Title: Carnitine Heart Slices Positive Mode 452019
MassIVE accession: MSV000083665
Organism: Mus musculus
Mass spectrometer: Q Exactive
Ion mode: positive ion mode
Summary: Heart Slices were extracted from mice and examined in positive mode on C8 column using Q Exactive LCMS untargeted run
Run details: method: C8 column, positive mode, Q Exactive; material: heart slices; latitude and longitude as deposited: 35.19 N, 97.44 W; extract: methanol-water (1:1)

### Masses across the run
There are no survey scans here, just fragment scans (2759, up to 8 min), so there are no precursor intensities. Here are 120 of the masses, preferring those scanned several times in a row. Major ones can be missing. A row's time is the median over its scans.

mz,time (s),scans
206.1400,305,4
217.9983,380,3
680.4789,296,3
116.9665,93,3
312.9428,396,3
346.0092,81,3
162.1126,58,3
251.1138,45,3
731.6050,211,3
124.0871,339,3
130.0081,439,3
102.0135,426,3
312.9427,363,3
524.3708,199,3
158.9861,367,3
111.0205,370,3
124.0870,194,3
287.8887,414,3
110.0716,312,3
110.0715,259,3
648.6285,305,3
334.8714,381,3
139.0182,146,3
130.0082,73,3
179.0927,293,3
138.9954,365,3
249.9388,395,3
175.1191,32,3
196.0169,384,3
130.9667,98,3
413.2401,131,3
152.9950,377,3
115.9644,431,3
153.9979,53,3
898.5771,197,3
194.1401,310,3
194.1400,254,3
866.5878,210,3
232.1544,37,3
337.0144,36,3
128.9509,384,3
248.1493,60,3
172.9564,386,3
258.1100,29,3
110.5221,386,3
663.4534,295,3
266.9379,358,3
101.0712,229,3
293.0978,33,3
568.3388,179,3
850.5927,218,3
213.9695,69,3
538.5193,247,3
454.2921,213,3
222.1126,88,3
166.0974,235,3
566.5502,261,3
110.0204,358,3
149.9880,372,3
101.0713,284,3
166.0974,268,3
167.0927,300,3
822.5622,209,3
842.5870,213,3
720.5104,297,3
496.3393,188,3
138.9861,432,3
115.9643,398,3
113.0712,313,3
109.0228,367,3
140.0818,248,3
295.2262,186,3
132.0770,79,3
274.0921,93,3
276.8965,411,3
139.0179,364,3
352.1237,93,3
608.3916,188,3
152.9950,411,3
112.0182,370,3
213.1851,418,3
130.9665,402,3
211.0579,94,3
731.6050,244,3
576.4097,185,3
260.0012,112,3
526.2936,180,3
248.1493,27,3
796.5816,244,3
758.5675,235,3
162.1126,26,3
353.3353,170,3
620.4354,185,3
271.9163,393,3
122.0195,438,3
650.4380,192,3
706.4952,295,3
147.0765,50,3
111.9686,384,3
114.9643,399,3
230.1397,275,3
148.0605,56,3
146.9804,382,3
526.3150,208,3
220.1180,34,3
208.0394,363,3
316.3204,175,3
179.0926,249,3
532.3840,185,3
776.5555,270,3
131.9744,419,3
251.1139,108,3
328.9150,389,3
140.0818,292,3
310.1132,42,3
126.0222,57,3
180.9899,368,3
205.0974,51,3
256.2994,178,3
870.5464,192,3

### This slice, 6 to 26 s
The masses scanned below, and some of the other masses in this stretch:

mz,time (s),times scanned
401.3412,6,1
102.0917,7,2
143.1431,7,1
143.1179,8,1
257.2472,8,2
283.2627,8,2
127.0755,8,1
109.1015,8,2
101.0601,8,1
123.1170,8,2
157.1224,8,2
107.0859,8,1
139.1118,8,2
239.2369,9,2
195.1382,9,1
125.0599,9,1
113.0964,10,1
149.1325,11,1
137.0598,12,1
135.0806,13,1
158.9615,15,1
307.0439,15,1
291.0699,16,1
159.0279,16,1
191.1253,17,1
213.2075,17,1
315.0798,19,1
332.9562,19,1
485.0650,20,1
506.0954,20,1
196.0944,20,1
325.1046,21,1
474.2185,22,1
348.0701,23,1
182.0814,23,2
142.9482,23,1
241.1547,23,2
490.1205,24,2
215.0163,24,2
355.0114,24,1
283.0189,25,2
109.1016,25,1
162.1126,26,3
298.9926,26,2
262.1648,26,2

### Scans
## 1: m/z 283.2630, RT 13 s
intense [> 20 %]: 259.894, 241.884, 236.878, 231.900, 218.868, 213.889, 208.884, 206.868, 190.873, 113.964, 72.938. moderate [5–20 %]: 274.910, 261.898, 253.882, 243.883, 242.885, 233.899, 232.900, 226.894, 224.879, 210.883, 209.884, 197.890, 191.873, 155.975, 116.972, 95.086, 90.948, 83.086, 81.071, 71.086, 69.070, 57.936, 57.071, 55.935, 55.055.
Likely inorganic or metal-containing ion. (p = 0.80)

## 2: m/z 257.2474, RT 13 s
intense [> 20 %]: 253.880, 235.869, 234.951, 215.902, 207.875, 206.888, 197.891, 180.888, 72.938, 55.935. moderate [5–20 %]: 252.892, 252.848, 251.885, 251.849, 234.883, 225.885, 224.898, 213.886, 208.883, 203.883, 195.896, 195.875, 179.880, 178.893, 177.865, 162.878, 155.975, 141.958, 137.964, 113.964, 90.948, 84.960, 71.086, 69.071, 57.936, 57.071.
Likely inorganic or metal-containing ion. (p = 0.80)

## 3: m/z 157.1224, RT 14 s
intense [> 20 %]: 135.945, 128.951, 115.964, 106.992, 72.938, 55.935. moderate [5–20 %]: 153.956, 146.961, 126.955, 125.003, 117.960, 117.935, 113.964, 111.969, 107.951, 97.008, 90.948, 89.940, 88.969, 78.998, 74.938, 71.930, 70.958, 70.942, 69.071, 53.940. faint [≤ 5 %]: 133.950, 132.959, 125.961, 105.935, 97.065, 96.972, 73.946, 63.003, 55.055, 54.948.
Best ion formula, uncertain: C9H17O2+. This scan alone may not settle the call. Some main peaks are unassigned, so the spectrum may be mixed.

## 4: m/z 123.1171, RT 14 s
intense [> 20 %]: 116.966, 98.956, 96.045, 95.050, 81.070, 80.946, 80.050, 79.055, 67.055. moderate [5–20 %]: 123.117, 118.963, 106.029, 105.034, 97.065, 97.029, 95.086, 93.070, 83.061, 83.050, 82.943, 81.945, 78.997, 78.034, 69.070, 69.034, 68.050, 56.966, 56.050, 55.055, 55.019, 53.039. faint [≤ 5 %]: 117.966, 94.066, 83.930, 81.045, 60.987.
Composition C9H15+; not identified further. This scan alone may not settle the call.

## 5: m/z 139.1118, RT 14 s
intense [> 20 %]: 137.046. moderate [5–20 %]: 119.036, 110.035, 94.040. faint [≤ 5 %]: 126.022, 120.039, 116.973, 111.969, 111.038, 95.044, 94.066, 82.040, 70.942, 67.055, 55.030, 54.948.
Composition C9H15O+; not identified further. This scan alone may not settle the call. Some main peaks are unassigned, so the spectrum may be mixed.

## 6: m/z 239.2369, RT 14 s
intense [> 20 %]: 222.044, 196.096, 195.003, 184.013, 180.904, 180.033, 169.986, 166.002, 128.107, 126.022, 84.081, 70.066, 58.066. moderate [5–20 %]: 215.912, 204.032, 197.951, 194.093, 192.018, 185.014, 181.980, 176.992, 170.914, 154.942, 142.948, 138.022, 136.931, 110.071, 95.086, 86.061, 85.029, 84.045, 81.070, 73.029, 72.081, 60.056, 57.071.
Low-mass fragments fit 95.086 C7H11+, 81.070 C6H9+, 57.071 C4H9+.

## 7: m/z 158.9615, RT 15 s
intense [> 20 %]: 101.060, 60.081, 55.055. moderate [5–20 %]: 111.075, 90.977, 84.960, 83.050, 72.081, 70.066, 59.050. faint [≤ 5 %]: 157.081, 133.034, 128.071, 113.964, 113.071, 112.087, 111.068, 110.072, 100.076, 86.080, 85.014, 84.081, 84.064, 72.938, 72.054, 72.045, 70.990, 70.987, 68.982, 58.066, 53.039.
Likely salt cluster ion. This scan alone may not settle the call. (p = 0.78)

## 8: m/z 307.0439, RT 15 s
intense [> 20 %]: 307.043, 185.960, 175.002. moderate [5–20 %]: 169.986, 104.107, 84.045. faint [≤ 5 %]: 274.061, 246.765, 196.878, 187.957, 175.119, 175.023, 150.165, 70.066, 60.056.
Likely Inosine, O=c1nc[nH]c2c1ncn2C1OC(CO)C(O)C1O (C10H12N4O5, [M+K]+). Another ion of the same compound would help confirm this. (p = 0.77).
Peaks: 307.043 C10H12KN4O5+ precursor; 175.002 C5H4KN4O+; 169.986 C4H5KNO4+; 84.045 C4H6NO+

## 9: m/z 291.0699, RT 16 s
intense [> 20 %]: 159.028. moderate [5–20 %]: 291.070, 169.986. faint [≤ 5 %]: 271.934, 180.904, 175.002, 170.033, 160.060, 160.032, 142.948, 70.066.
Appears at about the same time as scan 8, and together they fit one molecule, C10H12N4O5, as [M+K]+ there and [M+Na]+ here. Likely Inosine, O=c1nc[nH]c2c1ncn2C1OC(CO)C(O)C1O (C10H12N4O5, [M+Na]+). (p = 0.74).
Structure candidates for C10H12N4O5 [M+Na]+, most likely first: Inosine, O=c1nc[nH]c2c1ncn2C1OC(CO)C(O)C1O 0.74; Allopurinol riboside, OCC1OC(n2ncc3c(O)ncnc32)C(O)C1O 0.04; none of these 0.22
Peaks: 291.070 C10H12N4NaO5+ precursor; 159.028 C5H4N4NaO+

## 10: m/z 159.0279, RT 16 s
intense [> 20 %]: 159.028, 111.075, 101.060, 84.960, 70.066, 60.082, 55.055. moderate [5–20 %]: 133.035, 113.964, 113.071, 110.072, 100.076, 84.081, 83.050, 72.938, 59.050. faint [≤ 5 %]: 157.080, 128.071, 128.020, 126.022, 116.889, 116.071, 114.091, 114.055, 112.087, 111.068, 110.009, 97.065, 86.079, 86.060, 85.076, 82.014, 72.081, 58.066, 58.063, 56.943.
Low-mass fragments fit 83.050 C5H7O+, 59.050 C3H7O+, 55.055 C4H7+.

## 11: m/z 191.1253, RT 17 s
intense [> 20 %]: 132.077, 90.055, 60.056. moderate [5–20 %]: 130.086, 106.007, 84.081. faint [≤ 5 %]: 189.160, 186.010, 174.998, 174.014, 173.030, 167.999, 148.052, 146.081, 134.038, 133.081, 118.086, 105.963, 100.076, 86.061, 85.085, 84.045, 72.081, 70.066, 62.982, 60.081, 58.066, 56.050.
Low-mass fragments fit 84.081 C5H10N+. Often a marker: 84.081 (lysine or pipecolate immonium); isomers are possible.

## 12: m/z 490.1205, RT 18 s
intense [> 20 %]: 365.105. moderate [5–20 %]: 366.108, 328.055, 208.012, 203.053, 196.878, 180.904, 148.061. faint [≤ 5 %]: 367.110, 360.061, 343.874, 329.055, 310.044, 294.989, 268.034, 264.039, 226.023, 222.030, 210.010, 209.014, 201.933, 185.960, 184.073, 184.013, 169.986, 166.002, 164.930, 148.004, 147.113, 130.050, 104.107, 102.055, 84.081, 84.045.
Ranked ion formulas (unconfirmed): C18H25N3O11P+ 0.13.

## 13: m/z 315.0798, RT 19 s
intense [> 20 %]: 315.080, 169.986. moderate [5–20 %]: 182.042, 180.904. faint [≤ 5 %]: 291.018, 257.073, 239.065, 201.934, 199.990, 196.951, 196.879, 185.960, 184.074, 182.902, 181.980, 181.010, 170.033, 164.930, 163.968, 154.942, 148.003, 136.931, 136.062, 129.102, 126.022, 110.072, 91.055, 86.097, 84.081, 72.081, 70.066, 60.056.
[M+Na]+ of C10H16N2O8; best candidate, uncertain: EDTA, O=C(O)CN(CCN(CC(=O)O)CC(=O)O)CC(=O)O. (p = 0.69).
Structure candidates for C10H16N2O8 [M+Na]+, most likely first: EDTA, O=C(O)CN(CCN(CC(=O)O)CC(=O)O)CC(=O)O 0.69; O=CC(O)N(CCN(CC(=O)O)CC(=O)O)CC(=O)O 0.03; none of these 0.28
Peaks: 315.080 C10H16N2NaO8+ precursor; 182.042 C6H9NNaO4+; 84.081 C5H10N+; 70.066 C4H8N+

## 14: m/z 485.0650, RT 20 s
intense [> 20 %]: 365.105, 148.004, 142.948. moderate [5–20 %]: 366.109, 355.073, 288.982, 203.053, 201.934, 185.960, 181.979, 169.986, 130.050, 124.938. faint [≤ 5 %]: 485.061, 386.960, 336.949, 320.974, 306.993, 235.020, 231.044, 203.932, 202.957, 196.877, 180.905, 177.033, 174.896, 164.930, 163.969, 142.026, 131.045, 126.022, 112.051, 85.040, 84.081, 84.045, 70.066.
Low-mass fragments fit 130.050 C5H8NO3+. Ranked ion formulas (unconfirmed): C17H22N2NaO9S2+ 0.19.

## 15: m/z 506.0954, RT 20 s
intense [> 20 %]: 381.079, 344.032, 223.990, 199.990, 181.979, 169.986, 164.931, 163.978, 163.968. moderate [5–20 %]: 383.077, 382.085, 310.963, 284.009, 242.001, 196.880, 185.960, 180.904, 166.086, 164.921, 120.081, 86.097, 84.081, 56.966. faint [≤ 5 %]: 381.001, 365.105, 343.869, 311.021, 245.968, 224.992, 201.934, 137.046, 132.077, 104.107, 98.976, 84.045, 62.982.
Low-mass fragments fit 120.081 C8H10N+, 86.097 C5H12N+, 84.081 C5H10N+.

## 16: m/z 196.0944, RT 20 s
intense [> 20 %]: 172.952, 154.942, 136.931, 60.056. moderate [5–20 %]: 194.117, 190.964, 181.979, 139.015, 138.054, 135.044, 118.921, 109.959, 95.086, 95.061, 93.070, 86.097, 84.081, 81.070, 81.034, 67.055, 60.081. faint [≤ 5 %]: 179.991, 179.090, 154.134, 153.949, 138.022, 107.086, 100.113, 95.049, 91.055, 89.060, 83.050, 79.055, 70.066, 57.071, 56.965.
Low-mass fragments fit 95.086 C7H11+, 86.097 C5H12N+, 84.081 C5H10N+, 81.070 C6H9+, 67.055 C5H7+, 60.081 C3H10N+. Often a marker: 86.097 (leucine or isoleucine immonium); isomers are possible.

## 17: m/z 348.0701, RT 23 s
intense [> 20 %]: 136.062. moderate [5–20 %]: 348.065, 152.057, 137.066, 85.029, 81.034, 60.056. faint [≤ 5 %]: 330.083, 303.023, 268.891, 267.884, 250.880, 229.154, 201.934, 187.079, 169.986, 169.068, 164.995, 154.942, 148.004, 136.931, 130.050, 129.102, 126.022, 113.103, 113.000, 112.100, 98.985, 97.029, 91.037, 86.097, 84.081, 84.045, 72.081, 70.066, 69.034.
Tentative: adenosine 5'-monophosphate (C10H14N5O7P, [M+H]+), Nc1ncnc2c1ncn2C1OC(COP(=O)(O)O)C(O)C1O, or a close isomer. Could also be 3'-AMP (Nc1ncnc2c1ncn2C1OC(CO)C(OP(=O)(O)O)C1O).
Peaks: 97.029 C5H5O2+

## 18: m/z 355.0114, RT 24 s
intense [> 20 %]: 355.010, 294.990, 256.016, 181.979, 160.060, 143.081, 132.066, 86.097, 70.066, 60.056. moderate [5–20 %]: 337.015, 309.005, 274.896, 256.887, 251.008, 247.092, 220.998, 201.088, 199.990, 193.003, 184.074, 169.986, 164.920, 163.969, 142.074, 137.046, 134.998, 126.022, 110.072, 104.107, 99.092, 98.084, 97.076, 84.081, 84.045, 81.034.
Low-mass fragments fit 143.081 C6H11N2O2+, 132.066 C5H10NO3+, 110.072 C5H8N3+, 104.107 C5H14NO+, 99.092 C5H11N2+, 97.076 C5H9N2+, 86.097 C5H12N+, 84.081 C5H10N+, 84.045 C4H6NO+, 81.034 C5H5O+, 70.066 C4H8N+. Often a marker: 110.072 (histidine immonium), 104.107 (choline), 84.081 (lysine or pipecolate immonium); isomers are possible.

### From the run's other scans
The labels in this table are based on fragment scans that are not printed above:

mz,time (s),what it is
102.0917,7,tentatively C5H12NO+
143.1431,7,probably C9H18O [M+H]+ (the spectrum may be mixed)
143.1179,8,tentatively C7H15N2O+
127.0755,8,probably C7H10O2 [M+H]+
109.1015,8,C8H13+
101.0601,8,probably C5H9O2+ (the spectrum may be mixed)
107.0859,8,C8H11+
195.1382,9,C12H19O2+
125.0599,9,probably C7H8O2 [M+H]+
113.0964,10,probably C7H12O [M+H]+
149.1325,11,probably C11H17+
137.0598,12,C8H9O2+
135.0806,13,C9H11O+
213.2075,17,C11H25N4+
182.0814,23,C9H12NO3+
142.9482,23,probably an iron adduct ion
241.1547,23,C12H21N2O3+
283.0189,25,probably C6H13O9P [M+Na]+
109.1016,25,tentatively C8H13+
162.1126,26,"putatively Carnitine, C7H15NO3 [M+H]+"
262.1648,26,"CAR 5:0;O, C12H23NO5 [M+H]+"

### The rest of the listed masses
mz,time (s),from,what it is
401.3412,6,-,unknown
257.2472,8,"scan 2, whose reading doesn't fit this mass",unknown
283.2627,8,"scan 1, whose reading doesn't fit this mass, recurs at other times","unknown (perhaps background, or a peak's tail)"
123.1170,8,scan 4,probably C9H15+
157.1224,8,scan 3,tentatively C9H17O2+ (the spectrum may be mixed)
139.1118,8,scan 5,probably C9H15O+ (the spectrum may be mixed)
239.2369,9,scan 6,unknown
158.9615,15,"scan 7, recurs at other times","probably a salt cluster ion (perhaps background, or a peak's tail)"
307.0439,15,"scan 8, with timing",probably [M+K]+ of the molecule that gives 291.0699 (likely Inosine)
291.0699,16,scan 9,"likely Inosine, C10H12N4O5 [M+Na]+"
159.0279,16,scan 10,unknown
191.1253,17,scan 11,unknown
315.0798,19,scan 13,"tentatively EDTA, C10H16N2O8 [M+Na]+, usually a lab contaminant"
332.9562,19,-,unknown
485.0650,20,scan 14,unknown
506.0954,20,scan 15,unknown
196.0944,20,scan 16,unknown
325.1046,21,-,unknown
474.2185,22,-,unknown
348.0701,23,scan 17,"tentatively adenosine 5'-monophosphate or an isomer, C10H14N5O7P [M+H]+"
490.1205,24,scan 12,unknown
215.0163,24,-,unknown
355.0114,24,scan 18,unknown
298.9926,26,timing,probably [M+K]+ of the molecule that gives 283.0189 (C6H13O9P)

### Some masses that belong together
- At 16 s, 2 masses probably come from one molecule, likely Inosine (C10H12N4O5): 291.0699 [M+Na]+ and 307.0439 [M+K]+.
- At 25 s, 2 masses probably come from one molecule, C6H13O9P: 283.0189 [M+Na]+ and 298.9926 [M+K]+.